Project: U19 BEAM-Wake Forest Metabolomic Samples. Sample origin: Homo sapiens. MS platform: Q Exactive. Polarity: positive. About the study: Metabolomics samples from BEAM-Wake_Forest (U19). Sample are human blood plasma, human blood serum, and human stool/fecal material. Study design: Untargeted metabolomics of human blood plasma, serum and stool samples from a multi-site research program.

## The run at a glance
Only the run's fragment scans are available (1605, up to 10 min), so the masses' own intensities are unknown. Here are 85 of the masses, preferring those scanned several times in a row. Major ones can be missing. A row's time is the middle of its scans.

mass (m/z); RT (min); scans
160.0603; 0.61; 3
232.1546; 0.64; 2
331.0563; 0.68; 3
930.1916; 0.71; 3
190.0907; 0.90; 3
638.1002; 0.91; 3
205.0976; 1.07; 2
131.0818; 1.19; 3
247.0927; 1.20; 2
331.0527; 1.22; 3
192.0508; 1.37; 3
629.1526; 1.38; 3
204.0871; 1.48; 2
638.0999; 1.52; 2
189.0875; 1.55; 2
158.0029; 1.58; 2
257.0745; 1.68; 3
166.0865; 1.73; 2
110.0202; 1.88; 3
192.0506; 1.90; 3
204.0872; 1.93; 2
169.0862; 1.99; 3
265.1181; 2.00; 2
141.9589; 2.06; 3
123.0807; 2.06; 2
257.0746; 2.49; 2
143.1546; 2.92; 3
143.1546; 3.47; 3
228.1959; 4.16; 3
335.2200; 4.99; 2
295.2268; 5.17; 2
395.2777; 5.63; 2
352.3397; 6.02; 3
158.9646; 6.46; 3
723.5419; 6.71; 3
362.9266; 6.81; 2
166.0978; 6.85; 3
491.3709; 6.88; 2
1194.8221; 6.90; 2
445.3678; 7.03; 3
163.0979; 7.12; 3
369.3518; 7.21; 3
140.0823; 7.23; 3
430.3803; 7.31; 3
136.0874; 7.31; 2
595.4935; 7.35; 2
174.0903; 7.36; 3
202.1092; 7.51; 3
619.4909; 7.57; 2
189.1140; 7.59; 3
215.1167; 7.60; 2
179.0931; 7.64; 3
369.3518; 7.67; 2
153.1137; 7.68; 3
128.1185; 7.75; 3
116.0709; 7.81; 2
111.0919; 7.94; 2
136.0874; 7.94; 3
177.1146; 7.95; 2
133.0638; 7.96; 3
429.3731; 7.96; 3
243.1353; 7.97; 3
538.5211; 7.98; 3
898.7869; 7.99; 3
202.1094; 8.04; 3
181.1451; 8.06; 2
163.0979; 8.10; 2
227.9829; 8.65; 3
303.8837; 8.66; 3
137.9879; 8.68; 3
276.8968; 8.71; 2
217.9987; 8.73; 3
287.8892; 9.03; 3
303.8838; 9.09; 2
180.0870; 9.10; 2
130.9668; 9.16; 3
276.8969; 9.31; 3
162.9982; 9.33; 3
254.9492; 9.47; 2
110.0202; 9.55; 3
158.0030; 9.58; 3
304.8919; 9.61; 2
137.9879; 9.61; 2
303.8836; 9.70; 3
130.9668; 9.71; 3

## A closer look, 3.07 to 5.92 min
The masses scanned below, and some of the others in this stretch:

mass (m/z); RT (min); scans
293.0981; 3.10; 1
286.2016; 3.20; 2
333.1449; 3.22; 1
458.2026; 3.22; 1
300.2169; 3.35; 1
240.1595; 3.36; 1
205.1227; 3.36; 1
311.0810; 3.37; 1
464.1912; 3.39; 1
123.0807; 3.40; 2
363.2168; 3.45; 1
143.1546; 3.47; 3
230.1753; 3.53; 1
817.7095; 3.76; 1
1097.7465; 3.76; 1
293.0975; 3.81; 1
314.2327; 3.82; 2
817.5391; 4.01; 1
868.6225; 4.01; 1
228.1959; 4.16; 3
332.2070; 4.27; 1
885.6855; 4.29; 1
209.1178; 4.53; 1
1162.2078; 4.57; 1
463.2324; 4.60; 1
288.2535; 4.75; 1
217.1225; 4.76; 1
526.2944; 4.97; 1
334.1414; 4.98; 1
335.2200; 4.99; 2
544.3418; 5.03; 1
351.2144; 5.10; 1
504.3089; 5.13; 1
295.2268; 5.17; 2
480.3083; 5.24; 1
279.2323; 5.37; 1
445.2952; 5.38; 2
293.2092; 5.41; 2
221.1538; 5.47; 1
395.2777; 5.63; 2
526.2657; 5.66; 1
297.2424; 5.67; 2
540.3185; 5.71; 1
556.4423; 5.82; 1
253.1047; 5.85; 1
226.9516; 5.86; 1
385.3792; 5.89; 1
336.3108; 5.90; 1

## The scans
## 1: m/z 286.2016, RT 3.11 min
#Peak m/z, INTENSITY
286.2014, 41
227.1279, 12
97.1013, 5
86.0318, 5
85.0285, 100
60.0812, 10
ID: The ion is C15H28NO4+. Confidence 1.00. Class: Fatty Acyls.
Fragment ions:
  60.0812: C3H10N+
  85.0285: C4H5O2+
  97.1013: C7H13+
  227.1279: C12H19O4+ (loss of C3H9N)
  286.2014: C15H28NO4+ precursor

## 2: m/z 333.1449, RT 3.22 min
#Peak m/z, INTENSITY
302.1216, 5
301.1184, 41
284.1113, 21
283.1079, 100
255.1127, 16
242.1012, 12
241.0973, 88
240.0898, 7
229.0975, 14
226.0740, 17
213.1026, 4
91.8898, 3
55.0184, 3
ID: C17H21N2O5+; most likely C17H20N2O5 as [M+H]+. No structure assigned. Confidence 0.97.
Fragment ions:
  213.1026: C13H13N2O+
  226.0740: C13H10N2O2+•
  229.0975: C13H13N2O2+
  241.0973: C14H13N2O2+ (loss of C3H8O3)
  255.1127: C15H15N2O2+ (loss of C2H6O3)
  283.1079: C16H15N2O3+
  301.1184: C16H17N2O4+ (loss of CH4O)

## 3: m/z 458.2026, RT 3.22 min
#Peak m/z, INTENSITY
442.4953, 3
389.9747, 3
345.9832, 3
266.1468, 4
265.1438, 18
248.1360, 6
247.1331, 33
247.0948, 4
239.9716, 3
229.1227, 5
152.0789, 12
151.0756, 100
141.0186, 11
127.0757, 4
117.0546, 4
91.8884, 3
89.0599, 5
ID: C21H32NO10+; most likely C21H28O10 as [M+NH4]+. No structure assigned. Confidence 0.97. Class: Organooxygen compounds.
Candidates for C21H28O10 [M+NH4]+, with the chance of each:
  0.45 gamma-CEHC glucuronide, Cc1c(OC2OC(C(=O)O)C(O)C(O)C2O)cc2c(c1C)OC(C)(CCC(=O)O)CC2
  0.55 other
Fragment ions:
  89.0599: C4H9O2+
  127.0757: C7H11O2+
  141.0186: C6H5O4+
  151.0756: C9H11O2+
  229.1227: C15H17O2+
  247.1331: C15H19O3+
  265.1438: C15H21O4+

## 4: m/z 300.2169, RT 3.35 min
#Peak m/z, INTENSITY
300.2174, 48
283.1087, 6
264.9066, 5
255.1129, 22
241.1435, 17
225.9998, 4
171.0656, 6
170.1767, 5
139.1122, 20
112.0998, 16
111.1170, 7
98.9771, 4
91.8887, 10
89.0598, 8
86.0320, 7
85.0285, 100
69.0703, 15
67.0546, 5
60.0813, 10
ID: Fragments are those of a acylcarnitine. Mass fits CAR 9:1, C16H29NO4, as [M+H]+.
Fragment ions:
  60.0813: C3H10N+
  67.0546: C5H7+
  69.0703: C5H9+
  85.0285: C4H5O2+
  111.1170: C8H15+
  139.1122: C9H15O+
  171.0656: C8H11O4+
  241.1435: C13H21O4+ (loss of C3H9N)
  300.2174: C16H30NO4+ precursor

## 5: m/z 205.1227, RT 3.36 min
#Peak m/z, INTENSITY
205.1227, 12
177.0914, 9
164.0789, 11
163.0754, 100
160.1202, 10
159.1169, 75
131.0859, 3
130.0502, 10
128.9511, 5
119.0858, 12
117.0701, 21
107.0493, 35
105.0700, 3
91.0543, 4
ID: [M+H-H2O]+ of C13H18O3: 2-Hydroxyibuprofen, CC(C(=O)O)c1ccc(CC(C)(C)O)cc1. Confidence 0.92. Class: Phenylpropanoic acids.
Candidates for C13H18O3 [M+H-H2O]+, with the chance of each:
  0.92 2-Hydroxyibuprofen, CC(C(=O)O)c1ccc(CC(C)(C)O)cc1
  0.03 1-Hydroxyibuprofen, CC(C(=O)O)c1ccc(C(O)C(C)C)cc1
  0.05 other
Fragment ions:
  107.0493: C7H7O+ (loss of C6H10O)
  117.0701: C9H9+ (loss of C4H8O2)
  119.0858: C9H11+ (loss of C4H6O2)
  159.1169: C12H15+ (loss of CH2O2)
  163.0754: C10H11O2+ (loss of C3H6)
  177.0914: C11H13O2+ (loss of C2H4)
  205.1227: C13H17O2+ precursor

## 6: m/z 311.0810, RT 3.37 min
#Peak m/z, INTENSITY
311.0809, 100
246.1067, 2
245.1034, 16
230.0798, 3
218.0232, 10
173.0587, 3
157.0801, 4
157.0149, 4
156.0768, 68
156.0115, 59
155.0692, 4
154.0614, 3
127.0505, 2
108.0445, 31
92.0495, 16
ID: Sulfadimethoxine, C12H14N4O4S, [M+H]+, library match (level 2). SMILES c1(OC)cc(NS(=O)(=O)c2ccc(N)cc2)nc(OC)n1 The spectrum does not separate it from Sulfadoxine (COc1ncnc(NS(=O)(=O)c2ccc(N)cc2)c1OC). (Benzenoids / Benzene and substituted derivatives).
Fragment ions:
  92.0495: C6H6N+
  108.0445: C6H6NO+
  127.0505: C5H7N2O2+
  154.0614: C6H8N3O2+
  156.0115: C6H6NO2S+
  156.0768: C6H10N3O2+
  218.0232: C6H8N3O4S+ (loss of C6H7N)
  245.1034: C12H13N4O2+ (loss of H2O2S)
  311.0809: C12H15N4O4S+ precursor

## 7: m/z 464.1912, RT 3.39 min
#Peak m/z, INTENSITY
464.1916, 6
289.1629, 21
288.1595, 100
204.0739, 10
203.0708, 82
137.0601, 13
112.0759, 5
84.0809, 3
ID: C23H30NO9+; most likely C23H29NO9 as [M+H]+. No structure assigned. Confidence 0.98. Class: Organooxygen compounds.
Candidates for C23H29NO9 [M+H]+, with the chance of each:
  0.21 COc1cc(C=CC=CC(=O)N2CCCCC2)ccc1OC1OC(C(=O)O)C(O)C(O)C1O (in silico)
  0.03 COc1ccc(C=CC=CC(=O)N2CCCCC2)cc1OC1OC(C(=O)O)C(O)C(O)C1O (in silico)
  0.76 other
Fragment ions:
  112.0759: C6H10NO+
  137.0601: C8H9O2+
  203.0708: C12H11O3+
  288.1595: C17H22NO3+
  464.1916: C23H30NO9+ precursor

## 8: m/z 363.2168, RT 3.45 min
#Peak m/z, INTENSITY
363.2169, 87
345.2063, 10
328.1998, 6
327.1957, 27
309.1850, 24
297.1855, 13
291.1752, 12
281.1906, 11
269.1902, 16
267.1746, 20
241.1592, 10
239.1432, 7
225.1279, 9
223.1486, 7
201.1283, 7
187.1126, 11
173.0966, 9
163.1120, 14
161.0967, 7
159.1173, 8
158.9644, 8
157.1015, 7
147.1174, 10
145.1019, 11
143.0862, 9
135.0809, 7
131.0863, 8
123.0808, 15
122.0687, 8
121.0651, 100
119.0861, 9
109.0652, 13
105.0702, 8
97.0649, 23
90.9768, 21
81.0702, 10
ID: Neutral formula C21H30O5 ([M+H]+); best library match Hydrocortisone, SMILES C(=O)(CO)C1(O)CCC2C3CCC4=CC(=O)CCC4(C)C3C(O)CC21C. (Lipids and lipid-like molecules / Steroids and steroid derivatives).
Fragment ions:
  81.0702: C6H9+
  97.0649: C6H9O+
  105.0702: C8H9+
  109.0652: C7H9O+
  119.0861: C9H11+
  121.0651: C8H9O+
  123.0808: C8H11O+
  131.0863: C10H11+
  135.0809: C9H11O+
  143.0862: C11H11+
  145.1019: C11H13+
  147.1174: C11H15+
  157.1015: C12H13+
  159.1173: C12H15+
  161.0967: C11H13O+
  163.1120: C11H15O+
  173.0966: C12H13O+
  187.1126: C13H15O+
  201.1283: C14H17O+
  241.1592: C17H21O+
  267.1746: C19H23O+
  269.1902: C19H25O+ (loss of C2H6O4)
  281.1906: C20H25O+
  291.1752: C21H23O+
  297.1855: C20H25O2+
  309.1850: C21H25O2+ (loss of 3 H2O)
  327.1957: C21H27O3+ (loss of 2 H2O)
  345.2063: C21H29O4+ (loss of H2O)
  363.2169: C21H31O5+ precursor

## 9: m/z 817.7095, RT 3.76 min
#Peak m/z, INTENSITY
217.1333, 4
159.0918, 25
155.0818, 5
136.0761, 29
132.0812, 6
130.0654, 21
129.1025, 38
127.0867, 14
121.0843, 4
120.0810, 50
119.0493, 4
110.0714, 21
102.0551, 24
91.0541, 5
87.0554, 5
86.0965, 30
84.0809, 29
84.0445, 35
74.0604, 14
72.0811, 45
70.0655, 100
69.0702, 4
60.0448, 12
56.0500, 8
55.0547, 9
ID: Small ions: 159.0918 C10H11N2+, 136.0761 C8H10NO+, 132.0812 C9H10N+, 130.0654 C9H8N+, 129.1025 C6H13N2O+, 127.0867 C6H11N2O+, 120.0810 C8H10N+, 110.0714 C5H8N3+, 102.0551 C4H8NO2+, 91.0541 C7H7+, 87.0554 C3H7N2O+, 86.0965 C5H12N+, 84.0809 C5H10N+, 84.0445 C4H6NO+, 74.0604 C3H8NO+, 72.0811 C4H10N+, 70.0655 C4H8N+, 60.0448 C2H6NO+, 56.0500 C3H6N+, 55.0547 C4H7+.

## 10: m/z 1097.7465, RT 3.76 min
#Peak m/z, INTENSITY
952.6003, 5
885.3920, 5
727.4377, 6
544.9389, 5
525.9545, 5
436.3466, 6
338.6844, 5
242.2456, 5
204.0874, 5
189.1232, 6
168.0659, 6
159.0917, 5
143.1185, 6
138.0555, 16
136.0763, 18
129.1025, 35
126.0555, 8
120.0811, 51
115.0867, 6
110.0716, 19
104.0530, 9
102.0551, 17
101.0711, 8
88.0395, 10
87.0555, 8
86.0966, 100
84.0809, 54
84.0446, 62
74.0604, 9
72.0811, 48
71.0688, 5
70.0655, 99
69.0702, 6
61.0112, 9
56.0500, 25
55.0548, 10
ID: Small ions: 168.0659 C8H10NO3+, 143.1185 C7H15N2O+, 138.0555 C7H8NO2+, 136.0763 C8H10NO+, 129.1025 C6H13N2O+, 126.0555 C6H8NO2+, 120.0811 C8H10N+, 115.0867 C5H11N2O+, 110.0716 C5H8N3+, 102.0551 C4H8NO2+, 101.0711 C4H9N2O+, 88.0395 C3H6NO2+, 87.0555 C3H7N2O+, 86.0966 C5H12N+, 84.0809 C5H10N+, 84.0446 C4H6NO+, 74.0604 C3H8NO+, 72.0811 C4H10N+, 70.0655 C4H8N+, 69.0702 C5H9+, 56.0500 C3H6N+, 55.0548 C4H7+.

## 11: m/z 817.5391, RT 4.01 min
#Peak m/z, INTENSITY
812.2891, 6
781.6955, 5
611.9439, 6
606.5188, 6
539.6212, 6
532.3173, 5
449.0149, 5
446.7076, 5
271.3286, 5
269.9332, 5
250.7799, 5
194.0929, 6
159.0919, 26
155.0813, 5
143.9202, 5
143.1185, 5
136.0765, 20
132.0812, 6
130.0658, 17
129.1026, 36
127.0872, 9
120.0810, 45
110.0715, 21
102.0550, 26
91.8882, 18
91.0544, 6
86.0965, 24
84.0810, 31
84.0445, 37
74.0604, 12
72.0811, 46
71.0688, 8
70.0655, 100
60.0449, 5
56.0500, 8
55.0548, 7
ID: Small ions: 159.0919 C10H11N2+, 143.1185 C7H15N2O+, 136.0765 C8H10NO+, 132.0812 C9H10N+, 130.0658 C9H8N+, 129.1026 C6H13N2O+, 127.0872 C6H11N2O+, 120.0810 C8H10N+, 110.0715 C5H8N3+, 102.0550 C4H8NO2+, 91.0544 C7H7+, 86.0965 C5H12N+, 84.0810 C5H10N+, 84.0445 C4H6NO+, 74.0604 C3H8NO+, 72.0811 C4H10N+, 70.0655 C4H8N+, 56.0500 C3H6N+, 55.0548 C4H7+.

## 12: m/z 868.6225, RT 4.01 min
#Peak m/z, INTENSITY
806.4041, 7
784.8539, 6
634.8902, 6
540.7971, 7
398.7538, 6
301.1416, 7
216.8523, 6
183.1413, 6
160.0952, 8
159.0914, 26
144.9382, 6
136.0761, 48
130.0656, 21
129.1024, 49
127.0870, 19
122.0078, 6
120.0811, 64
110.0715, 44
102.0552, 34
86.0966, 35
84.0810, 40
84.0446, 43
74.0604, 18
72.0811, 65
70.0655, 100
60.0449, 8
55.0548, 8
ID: Small ions: 159.0914 C10H11N2+, 136.0761 C8H10NO+, 130.0656 C9H8N+, 129.1024 C6H13N2O+, 127.0870 C6H11N2O+, 120.0811 C8H10N+, 110.0715 C5H8N3+, 102.0552 C4H8NO2+, 86.0966 C5H12N+, 84.0810 C5H10N+, 84.0446 C4H6NO+, 74.0604 C3H8NO+, 72.0811 C4H10N+, 70.0655 C4H8N+, 60.0449 C2H6NO+, 55.0548 C4H7+.

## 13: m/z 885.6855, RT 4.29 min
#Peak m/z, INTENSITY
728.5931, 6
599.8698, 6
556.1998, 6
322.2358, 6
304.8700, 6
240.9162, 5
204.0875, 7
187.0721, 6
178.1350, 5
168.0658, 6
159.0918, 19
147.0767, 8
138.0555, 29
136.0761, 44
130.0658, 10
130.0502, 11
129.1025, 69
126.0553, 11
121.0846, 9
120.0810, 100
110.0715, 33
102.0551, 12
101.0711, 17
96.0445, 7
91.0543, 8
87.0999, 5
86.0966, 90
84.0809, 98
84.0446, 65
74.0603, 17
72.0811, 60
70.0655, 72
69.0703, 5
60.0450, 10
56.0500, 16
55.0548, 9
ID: Small ions: 168.0658 C8H10NO3+, 159.0918 C10H11N2+, 147.0767 C5H11N2O3+, 138.0555 C7H8NO2+, 136.0761 C8H10NO+, 130.0658 C9H8N+, 130.0502 C5H8NO3+, 129.1025 C6H13N2O+, 126.0553 C6H8NO2+, 120.0810 C8H10N+, 110.0715 C5H8N3+, 102.0551 C4H8NO2+, 101.0711 C4H9N2O+, 96.0445 C5H6NO+, 91.0543 C7H7+, 86.0966 C5H12N+, 84.0809 C5H10N+, 84.0446 C4H6NO+, 74.0603 C3H8NO+, 72.0811 C4H10N+, 70.0655 C4H8N+, 69.0703 C5H9+, 60.0450 C2H6NO+, 56.0500 C3H6N+, 55.0548 C4H7+.

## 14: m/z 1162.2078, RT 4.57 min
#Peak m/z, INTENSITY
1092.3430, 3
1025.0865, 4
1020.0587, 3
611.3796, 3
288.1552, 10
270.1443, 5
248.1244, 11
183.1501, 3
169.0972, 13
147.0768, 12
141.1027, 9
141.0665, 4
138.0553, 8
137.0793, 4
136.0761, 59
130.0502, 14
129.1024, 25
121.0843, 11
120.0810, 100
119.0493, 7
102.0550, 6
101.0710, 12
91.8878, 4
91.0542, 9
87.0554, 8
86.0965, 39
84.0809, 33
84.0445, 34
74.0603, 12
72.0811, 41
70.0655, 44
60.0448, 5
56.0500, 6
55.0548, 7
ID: Small ions: 169.0972 C8H13N2O2+, 147.0768 C5H11N2O3+, 141.1027 C7H13N2O+, 138.0553 C7H8NO2+, 136.0761 C8H10NO+, 130.0502 C5H8NO3+, 129.1024 C6H13N2O+, 120.0810 C8H10N+, 102.0550 C4H8NO2+, 101.0710 C4H9N2O+, 91.0542 C7H7+, 87.0554 C3H7N2O+, 86.0965 C5H12N+, 84.0809 C5H10N+, 84.0445 C4H6NO+, 74.0603 C3H8NO+, 72.0811 C4H10N+, 70.0655 C4H8N+, 56.0500 C3H6N+, 55.0548 C4H7+.

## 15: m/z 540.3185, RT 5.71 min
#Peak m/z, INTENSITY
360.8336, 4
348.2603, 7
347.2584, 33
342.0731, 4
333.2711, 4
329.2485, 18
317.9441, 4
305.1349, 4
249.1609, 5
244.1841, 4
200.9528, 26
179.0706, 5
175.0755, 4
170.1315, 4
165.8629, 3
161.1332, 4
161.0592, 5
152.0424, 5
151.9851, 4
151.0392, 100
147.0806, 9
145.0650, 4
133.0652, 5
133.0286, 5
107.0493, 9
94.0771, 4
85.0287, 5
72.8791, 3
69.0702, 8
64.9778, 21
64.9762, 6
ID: Small ions: 107.0493 C7H7O+, 85.0287 C4H5O2+, 69.0702 C5H9+.

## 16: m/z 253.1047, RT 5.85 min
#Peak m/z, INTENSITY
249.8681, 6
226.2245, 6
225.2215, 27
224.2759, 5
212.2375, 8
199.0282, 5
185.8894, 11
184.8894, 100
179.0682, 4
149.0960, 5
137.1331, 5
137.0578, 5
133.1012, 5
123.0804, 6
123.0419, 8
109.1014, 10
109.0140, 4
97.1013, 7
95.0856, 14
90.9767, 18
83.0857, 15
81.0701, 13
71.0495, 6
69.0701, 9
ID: Tentative composition C11H18NaO5+. This spectrum alone may not be enough to confirm it. Much of the strong signal is not assigned to this ion.

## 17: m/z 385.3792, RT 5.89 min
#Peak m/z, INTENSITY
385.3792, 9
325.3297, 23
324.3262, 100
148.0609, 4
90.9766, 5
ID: Tentative formulas, best first: C23H49N2O2+, score 0.25.

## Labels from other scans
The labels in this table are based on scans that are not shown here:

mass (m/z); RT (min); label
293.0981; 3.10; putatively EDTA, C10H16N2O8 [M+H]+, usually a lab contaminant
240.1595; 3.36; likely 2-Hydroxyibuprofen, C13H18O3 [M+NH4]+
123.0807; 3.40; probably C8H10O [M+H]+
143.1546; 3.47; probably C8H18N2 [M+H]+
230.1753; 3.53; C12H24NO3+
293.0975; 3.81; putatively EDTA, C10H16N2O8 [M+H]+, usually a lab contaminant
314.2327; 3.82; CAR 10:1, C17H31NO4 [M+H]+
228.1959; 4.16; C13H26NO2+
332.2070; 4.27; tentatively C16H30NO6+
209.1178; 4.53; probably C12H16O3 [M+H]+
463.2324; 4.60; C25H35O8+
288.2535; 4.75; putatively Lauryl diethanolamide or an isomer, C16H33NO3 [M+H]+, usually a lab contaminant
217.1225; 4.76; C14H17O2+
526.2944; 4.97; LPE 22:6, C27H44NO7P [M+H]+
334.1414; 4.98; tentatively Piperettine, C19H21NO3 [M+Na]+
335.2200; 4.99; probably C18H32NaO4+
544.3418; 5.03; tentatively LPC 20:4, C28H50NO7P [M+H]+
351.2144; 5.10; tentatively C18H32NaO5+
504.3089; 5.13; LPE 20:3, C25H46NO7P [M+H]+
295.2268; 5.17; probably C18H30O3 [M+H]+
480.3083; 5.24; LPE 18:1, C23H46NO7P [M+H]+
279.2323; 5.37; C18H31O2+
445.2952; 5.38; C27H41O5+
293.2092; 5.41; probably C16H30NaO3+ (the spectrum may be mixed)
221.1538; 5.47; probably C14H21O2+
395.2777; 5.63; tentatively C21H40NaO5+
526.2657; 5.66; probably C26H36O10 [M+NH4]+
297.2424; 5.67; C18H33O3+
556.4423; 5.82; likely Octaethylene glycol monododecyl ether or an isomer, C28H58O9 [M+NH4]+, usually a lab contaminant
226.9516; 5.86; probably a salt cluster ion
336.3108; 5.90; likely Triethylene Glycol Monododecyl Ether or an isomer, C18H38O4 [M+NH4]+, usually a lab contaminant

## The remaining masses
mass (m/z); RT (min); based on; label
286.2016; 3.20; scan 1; C15H28NO4+
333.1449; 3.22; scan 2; probably C17H20N2O5 [M+H]+
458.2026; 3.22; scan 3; probably C21H28O10 [M+NH4]+
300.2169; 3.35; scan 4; CAR 9:1, C16H29NO4 [M+H]+
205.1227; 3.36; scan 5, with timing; probably [M+H-H2O]+ of the molecule that gives 240.1595 (likely 2-Hydroxyibuprofen)
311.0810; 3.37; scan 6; putatively Sulfadimethoxine or an isomer, C12H14N4O4S [M+H]+, often an added standard
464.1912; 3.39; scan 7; probably C23H29NO9 [M+H]+
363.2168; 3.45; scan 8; putatively Hydrocortisone, C21H30O5 [M+H]+
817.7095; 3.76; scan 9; no label
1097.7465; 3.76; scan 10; no label
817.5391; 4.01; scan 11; no label
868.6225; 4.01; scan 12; no label
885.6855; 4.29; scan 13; no label
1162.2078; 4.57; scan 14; no label
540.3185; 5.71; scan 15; no label
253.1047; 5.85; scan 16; tentatively C11H18NaO5+ (the spectrum may be mixed)
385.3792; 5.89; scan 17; no label

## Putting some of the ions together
- At 3.36 min, 2 masses probably come from one molecule, likely 2-Hydroxyibuprofen (C13H18O3): 240.1595 [M+NH4]+ and 205.1227 [M+H-H2O]+.